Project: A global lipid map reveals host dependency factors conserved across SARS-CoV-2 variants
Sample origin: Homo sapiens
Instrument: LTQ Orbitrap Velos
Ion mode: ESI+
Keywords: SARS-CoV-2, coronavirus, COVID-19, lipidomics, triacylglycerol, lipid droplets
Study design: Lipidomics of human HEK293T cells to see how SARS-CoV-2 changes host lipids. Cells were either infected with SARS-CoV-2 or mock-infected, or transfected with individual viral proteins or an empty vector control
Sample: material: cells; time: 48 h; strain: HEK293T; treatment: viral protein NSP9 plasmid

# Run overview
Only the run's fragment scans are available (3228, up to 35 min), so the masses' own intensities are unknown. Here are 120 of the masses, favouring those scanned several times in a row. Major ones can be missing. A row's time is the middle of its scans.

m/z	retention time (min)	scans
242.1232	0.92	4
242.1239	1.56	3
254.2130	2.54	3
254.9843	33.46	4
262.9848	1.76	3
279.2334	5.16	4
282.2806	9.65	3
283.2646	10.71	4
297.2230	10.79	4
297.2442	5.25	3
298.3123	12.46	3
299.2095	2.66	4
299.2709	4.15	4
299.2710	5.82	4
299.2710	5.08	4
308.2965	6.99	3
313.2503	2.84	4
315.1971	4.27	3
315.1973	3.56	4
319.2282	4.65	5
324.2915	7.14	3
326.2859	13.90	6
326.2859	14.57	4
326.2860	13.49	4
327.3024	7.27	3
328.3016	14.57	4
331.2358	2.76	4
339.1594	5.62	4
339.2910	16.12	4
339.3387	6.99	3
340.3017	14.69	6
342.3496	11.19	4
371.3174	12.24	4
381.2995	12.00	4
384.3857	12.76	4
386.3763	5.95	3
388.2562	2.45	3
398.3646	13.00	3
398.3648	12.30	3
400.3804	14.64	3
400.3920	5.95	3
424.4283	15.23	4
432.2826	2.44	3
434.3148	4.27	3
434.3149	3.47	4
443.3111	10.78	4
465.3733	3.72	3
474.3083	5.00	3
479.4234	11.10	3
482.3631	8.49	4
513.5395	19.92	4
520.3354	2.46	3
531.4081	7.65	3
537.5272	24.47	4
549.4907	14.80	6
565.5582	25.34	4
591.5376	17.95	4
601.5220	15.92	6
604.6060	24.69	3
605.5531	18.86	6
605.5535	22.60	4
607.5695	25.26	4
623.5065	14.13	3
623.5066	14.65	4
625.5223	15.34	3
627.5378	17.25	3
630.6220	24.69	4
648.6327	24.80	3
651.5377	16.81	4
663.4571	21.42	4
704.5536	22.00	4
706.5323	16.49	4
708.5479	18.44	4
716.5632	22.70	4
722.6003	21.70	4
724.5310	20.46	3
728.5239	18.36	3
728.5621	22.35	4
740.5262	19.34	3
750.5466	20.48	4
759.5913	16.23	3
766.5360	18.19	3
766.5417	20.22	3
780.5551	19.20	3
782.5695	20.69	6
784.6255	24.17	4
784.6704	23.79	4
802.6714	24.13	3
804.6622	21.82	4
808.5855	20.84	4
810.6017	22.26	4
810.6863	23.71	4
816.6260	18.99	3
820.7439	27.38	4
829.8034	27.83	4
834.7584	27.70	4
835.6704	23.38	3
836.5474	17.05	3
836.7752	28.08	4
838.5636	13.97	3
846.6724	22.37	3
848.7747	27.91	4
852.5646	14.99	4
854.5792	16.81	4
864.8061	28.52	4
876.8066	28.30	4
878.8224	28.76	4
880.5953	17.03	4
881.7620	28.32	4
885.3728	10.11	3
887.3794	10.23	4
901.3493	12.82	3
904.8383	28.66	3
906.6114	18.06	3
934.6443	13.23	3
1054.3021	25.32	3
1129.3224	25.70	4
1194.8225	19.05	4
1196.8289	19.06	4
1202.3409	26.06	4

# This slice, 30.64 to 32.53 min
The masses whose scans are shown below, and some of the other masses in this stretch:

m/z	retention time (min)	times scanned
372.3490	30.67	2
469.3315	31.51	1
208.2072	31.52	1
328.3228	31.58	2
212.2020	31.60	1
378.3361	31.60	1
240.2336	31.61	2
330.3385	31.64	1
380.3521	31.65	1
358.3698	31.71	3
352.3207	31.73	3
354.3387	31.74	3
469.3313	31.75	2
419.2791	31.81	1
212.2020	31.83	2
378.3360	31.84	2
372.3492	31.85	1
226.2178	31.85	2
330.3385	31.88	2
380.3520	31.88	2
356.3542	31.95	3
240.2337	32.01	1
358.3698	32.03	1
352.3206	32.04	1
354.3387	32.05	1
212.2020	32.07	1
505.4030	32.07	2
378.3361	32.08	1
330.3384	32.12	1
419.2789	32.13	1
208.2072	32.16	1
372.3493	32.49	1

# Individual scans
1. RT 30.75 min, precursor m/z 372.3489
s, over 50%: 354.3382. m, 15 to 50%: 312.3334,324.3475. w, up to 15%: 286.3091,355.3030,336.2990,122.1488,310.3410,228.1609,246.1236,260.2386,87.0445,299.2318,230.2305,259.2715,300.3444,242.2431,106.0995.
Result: Composition C22H46NO3+; not identified further. Confidence 0.97.
Peak assignments:
  87.0445 C4H7O2+
  354.3382 C22H44NO2+ (H2O lost)

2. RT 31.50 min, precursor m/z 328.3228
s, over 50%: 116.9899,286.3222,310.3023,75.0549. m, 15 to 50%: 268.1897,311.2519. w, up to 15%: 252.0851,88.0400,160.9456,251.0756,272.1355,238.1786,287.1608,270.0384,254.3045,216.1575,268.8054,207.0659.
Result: Tentative composition C20H42NO2+. Much of the strong signal is not assigned to this ion.

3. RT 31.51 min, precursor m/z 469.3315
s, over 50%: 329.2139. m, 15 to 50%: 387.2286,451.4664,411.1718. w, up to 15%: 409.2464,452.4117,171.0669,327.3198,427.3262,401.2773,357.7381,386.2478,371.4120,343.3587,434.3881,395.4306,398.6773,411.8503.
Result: Tentative composition C28H46NaO4+. Confidence 0.68.
Peak assignments:
  171.0669 C8H11O4+
  329.2139 C21H29O3+

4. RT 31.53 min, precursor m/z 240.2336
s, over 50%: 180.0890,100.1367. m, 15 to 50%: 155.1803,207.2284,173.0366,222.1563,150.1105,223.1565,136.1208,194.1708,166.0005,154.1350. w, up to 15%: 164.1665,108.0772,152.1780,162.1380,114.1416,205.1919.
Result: Tentative composition C15H30NO+. This scan alone may not settle the call. Much of the strong signal is not assigned to this ion.

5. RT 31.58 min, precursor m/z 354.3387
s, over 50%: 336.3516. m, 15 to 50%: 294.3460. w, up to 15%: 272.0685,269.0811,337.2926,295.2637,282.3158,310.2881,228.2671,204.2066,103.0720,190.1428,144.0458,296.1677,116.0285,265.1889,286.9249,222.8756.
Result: Tentative composition C22H44NO2+. This scan alone may not settle the call. Much of the strong signal is not assigned to this ion.

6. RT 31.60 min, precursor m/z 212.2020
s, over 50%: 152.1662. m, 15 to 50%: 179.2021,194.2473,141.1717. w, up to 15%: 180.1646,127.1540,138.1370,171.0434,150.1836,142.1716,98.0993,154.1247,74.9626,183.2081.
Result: Tentative composition C13H26NO+. This scan alone may not settle the call. Much of the strong signal is not assigned to this ion.

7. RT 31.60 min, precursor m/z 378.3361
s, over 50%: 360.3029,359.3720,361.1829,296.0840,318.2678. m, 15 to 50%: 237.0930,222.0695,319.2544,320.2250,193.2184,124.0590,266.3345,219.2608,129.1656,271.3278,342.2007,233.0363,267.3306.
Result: Tentative composition C22H45NNaO2+. This ion alone may not settle the call. Much of the strong signal is not assigned to this ion.

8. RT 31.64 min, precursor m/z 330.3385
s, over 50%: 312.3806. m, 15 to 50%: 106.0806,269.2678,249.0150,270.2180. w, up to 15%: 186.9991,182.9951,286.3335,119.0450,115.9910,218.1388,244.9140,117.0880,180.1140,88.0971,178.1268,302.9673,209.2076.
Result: Tentative composition C20H44NO2+. Much of the strong signal is not assigned to this ion.

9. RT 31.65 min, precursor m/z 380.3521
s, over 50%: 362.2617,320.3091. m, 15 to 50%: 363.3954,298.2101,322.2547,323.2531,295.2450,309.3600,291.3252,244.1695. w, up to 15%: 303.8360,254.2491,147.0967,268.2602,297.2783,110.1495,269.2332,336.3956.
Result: Tentative composition C22H47NNaO2+. This ion alone may not settle the call. Much of the strong signal is not assigned to this ion.

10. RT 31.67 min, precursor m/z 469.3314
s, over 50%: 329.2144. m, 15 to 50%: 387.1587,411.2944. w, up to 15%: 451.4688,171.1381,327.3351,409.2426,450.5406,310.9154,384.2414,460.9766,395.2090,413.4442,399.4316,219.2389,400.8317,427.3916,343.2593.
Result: Tentative composition C28H46NaO4+. This scan alone may not settle the call. Much of the strong signal is not assigned to this ion.

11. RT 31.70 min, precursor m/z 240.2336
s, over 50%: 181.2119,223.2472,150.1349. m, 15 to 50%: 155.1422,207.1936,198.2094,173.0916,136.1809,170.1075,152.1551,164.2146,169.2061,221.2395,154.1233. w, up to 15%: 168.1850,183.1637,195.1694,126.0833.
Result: Tentative composition C15H30NO+. This scan alone may not settle the call. Much of the strong signal is not assigned to this ion.

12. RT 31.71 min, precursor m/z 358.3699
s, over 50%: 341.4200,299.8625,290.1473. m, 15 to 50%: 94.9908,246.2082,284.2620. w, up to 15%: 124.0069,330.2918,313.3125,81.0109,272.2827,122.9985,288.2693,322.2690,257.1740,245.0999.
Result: Tentative composition C22H48NO2+.

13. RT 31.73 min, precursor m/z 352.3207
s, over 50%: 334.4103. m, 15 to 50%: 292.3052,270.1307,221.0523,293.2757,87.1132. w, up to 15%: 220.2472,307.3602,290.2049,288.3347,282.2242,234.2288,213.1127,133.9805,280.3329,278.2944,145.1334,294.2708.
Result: Tentative composition C20H43NNaO2+. This ion alone may not settle the call. Much of the strong signal is not assigned to this ion.

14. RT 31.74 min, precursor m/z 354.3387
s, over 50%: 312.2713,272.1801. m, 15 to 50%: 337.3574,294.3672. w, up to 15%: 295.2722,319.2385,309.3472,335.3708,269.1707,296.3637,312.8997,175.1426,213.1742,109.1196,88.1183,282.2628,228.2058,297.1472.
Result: Tentative composition C22H44NO2+. Much of the strong signal is not assigned to this ion.

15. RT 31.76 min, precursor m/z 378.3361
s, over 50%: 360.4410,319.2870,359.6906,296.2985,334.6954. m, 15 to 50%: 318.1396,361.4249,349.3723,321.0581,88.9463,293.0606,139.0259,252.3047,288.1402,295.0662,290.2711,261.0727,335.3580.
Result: Composition C22H45NNaO2+; not identified further. This ion alone may not settle the call. Much of the strong signal is not assigned to this ion.

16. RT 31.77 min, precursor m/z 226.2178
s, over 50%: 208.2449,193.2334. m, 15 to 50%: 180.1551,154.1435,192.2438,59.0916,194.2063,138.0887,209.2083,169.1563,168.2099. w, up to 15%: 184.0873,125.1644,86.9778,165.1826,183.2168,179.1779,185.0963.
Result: Tentative composition C14H28NO+. This scan alone may not settle the call. Much of the strong signal is not assigned to this ion.

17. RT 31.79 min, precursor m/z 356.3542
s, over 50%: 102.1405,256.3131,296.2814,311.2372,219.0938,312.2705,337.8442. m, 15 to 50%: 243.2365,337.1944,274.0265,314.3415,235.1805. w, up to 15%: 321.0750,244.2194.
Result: Composition C22H46NO2+; not identified further.

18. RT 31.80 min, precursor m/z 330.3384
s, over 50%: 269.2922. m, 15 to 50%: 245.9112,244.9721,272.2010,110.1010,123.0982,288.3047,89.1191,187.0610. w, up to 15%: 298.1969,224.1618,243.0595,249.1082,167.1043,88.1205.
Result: Tentative composition C20H44NO2+. Much of the strong signal is not assigned to this ion.

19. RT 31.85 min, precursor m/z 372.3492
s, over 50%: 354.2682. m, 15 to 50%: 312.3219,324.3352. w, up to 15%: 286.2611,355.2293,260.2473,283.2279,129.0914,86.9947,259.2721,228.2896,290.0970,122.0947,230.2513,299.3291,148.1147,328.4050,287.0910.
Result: Tentative composition C22H46NO3+. Much of the strong signal is not assigned to this ion.

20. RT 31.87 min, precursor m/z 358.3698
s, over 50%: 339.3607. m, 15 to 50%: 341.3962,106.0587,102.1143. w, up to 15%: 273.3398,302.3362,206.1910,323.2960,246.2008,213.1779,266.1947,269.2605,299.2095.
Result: Tentative composition C22H48NO2+.

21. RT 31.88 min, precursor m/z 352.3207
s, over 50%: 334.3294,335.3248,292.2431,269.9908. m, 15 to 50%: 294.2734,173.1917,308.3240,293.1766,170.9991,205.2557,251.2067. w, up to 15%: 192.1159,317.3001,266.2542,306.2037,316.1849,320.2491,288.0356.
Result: Tentative composition C20H43NNaO2+. This ion alone may not settle the call. Much of the strong signal is not assigned to this ion.

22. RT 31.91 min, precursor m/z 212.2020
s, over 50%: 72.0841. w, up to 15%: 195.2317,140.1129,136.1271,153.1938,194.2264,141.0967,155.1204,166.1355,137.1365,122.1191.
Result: Tentative composition C13H26NO+. Much of the strong signal is not assigned to this ion.

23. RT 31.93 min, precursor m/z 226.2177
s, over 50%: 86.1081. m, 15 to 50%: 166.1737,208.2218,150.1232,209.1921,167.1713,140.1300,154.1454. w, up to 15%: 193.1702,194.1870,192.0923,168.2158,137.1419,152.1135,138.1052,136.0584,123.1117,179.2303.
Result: Tentative composition C14H28NO+. Much of the strong signal is not assigned to this ion.

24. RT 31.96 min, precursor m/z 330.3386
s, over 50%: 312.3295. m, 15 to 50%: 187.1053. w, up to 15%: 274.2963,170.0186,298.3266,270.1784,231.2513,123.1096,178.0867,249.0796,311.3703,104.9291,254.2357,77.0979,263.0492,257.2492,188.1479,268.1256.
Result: Tentative composition C20H44NO2+.

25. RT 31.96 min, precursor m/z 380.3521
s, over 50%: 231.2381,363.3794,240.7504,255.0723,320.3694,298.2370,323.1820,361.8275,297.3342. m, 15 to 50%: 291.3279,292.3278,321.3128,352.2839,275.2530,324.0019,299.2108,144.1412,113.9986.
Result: Tentative composition C22H47NNaO2+. This ion alone may not settle the call. Much of the strong signal is not assigned to this ion.

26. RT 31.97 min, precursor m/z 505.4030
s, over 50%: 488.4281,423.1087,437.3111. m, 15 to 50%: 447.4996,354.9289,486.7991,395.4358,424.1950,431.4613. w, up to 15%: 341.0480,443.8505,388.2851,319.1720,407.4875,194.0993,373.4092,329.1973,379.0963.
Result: Tentative composition C30H53N2O4+. This scan alone may not settle the call. Much of the strong signal is not assigned to this ion.

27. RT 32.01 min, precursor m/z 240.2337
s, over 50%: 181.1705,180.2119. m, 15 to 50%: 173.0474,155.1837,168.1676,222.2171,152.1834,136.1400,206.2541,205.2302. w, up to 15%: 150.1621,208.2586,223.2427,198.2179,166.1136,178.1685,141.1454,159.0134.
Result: Tentative composition C15H30NO+. This scan alone may not settle the call. Much of the strong signal is not assigned to this ion.

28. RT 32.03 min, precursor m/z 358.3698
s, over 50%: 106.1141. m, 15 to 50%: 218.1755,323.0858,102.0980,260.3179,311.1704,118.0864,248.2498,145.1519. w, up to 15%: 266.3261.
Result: Tentative composition C22H48NO2+.

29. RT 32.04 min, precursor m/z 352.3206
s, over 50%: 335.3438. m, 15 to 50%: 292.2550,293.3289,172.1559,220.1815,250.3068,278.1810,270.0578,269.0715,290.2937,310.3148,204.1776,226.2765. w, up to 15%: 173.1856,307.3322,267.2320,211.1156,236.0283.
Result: Tentative composition C20H43NNaO2+. This ion alone may not settle the call. Much of the strong signal is not assigned to this ion.

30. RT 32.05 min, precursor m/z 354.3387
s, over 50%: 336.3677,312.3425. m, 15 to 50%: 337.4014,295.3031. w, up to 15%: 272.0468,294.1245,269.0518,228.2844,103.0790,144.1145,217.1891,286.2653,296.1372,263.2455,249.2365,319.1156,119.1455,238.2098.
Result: Tentative composition C22H44NO2+. Much of the strong signal is not assigned to this ion.

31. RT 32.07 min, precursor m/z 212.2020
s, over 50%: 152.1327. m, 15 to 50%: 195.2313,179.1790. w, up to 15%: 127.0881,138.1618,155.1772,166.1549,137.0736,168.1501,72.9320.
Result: Tentative composition C13H26NO+. Much of the strong signal is not assigned to this ion.

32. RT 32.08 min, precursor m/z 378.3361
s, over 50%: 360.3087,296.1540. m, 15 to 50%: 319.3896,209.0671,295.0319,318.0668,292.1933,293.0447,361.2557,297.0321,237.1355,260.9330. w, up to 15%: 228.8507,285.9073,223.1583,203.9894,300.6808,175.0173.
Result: Composition C22H45NNaO2+; not identified further. This ion alone may not settle the call. Much of the strong signal is not assigned to this ion.

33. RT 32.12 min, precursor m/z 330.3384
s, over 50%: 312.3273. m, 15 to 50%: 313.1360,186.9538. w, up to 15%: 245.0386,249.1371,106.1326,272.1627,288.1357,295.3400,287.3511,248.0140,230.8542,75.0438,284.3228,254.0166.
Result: Composition C20H44NO2+; not identified further. Confidence 0.97.
Peak assignments:
  312.3273 C20H42NO+ (H2O lost)

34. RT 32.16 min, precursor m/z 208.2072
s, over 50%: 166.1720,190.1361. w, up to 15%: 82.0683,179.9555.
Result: Composition C14H26N+; not identified further. Confidence 0.98.

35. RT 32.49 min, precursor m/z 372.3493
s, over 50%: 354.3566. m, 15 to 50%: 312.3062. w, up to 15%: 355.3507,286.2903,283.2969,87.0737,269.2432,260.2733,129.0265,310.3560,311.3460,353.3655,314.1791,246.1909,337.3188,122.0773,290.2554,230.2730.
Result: Tentative composition C22H46NO3+. Much of the strong signal is not assigned to this ion.

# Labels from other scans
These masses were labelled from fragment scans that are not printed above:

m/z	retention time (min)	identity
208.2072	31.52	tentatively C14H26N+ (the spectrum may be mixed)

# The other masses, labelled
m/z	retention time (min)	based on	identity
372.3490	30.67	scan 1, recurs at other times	C22H46NO3+ (perhaps background, or a peak's tail)
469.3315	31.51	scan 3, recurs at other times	tentatively C28H46NaO4+ (perhaps background, or a peak's tail)
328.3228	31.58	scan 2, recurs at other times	tentatively C20H42NO2+ (the spectrum may be mixed) (perhaps background, or a peak's tail)
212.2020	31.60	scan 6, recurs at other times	tentatively C13H26NO+ (the spectrum may be mixed) (perhaps background, or a peak's tail)
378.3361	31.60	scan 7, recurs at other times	tentatively C22H45NNaO2+ (the spectrum may be mixed) (perhaps background, or a peak's tail)
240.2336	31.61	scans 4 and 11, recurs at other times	tentatively C15H30NO+ (the spectrum may be mixed) (perhaps background, or a peak's tail)
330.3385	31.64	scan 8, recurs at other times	tentatively C20H44NO2+ (the spectrum may be mixed) (perhaps background, or a peak's tail)
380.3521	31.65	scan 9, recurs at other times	tentatively C22H47NNaO2+ (the spectrum may be mixed) (perhaps background, or a peak's tail)
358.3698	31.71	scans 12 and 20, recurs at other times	tentatively C22H48NO2+ (perhaps background, or a peak's tail)
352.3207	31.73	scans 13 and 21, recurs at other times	tentatively C20H43NNaO2+ (the spectrum may be mixed) (perhaps background, or a peak's tail)
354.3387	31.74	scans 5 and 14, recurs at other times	tentatively C22H44NO2+ (the spectrum may be mixed) (perhaps background, or a peak's tail)
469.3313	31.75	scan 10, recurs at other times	tentatively C28H46NaO4+ (the spectrum may be mixed) (perhaps background, or a peak's tail)
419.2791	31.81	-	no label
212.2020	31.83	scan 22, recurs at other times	tentatively C13H26NO+ (the spectrum may be mixed) (perhaps background, or a peak's tail)
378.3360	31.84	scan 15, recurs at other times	probably C22H45NNaO2+ (the spectrum may be mixed) (perhaps background, or a peak's tail)
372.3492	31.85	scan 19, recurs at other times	tentatively C22H46NO3+ (the spectrum may be mixed) (perhaps background, or a peak's tail)
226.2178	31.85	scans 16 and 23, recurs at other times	tentatively C14H28NO+ (the spectrum may be mixed) (perhaps background, or a peak's tail)
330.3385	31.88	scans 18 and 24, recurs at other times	tentatively C20H44NO2+ (the spectrum may be mixed) (perhaps background, or a peak's tail)
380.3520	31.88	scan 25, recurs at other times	tentatively C22H47NNaO2+ (the spectrum may be mixed) (perhaps background, or a peak's tail)
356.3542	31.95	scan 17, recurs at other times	probably C22H46NO2+ (perhaps background, or a peak's tail)
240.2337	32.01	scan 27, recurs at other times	tentatively C15H30NO+ (the spectrum may be mixed) (perhaps background, or a peak's tail)
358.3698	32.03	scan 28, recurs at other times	tentatively C22H48NO2+ (perhaps background, or a peak's tail)
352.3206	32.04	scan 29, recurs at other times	tentatively C20H43NNaO2+ (the spectrum may be mixed) (perhaps background, or a peak's tail)
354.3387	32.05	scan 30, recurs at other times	tentatively C22H44NO2+ (the spectrum may be mixed) (perhaps background, or a peak's tail)
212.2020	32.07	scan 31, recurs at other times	tentatively C13H26NO+ (the spectrum may be mixed) (perhaps background, or a peak's tail)
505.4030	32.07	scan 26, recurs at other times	tentatively C30H53N2O4+ (the spectrum may be mixed) (perhaps background, or a peak's tail)
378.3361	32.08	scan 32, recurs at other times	probably C22H45NNaO2+ (the spectrum may be mixed) (perhaps background, or a peak's tail)
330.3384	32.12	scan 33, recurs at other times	C20H44NO2+ (perhaps background, or a peak's tail)
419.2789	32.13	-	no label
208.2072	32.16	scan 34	C14H26N+
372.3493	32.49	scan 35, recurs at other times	tentatively C22H46NO3+ (the spectrum may be mixed) (perhaps background, or a peak's tail)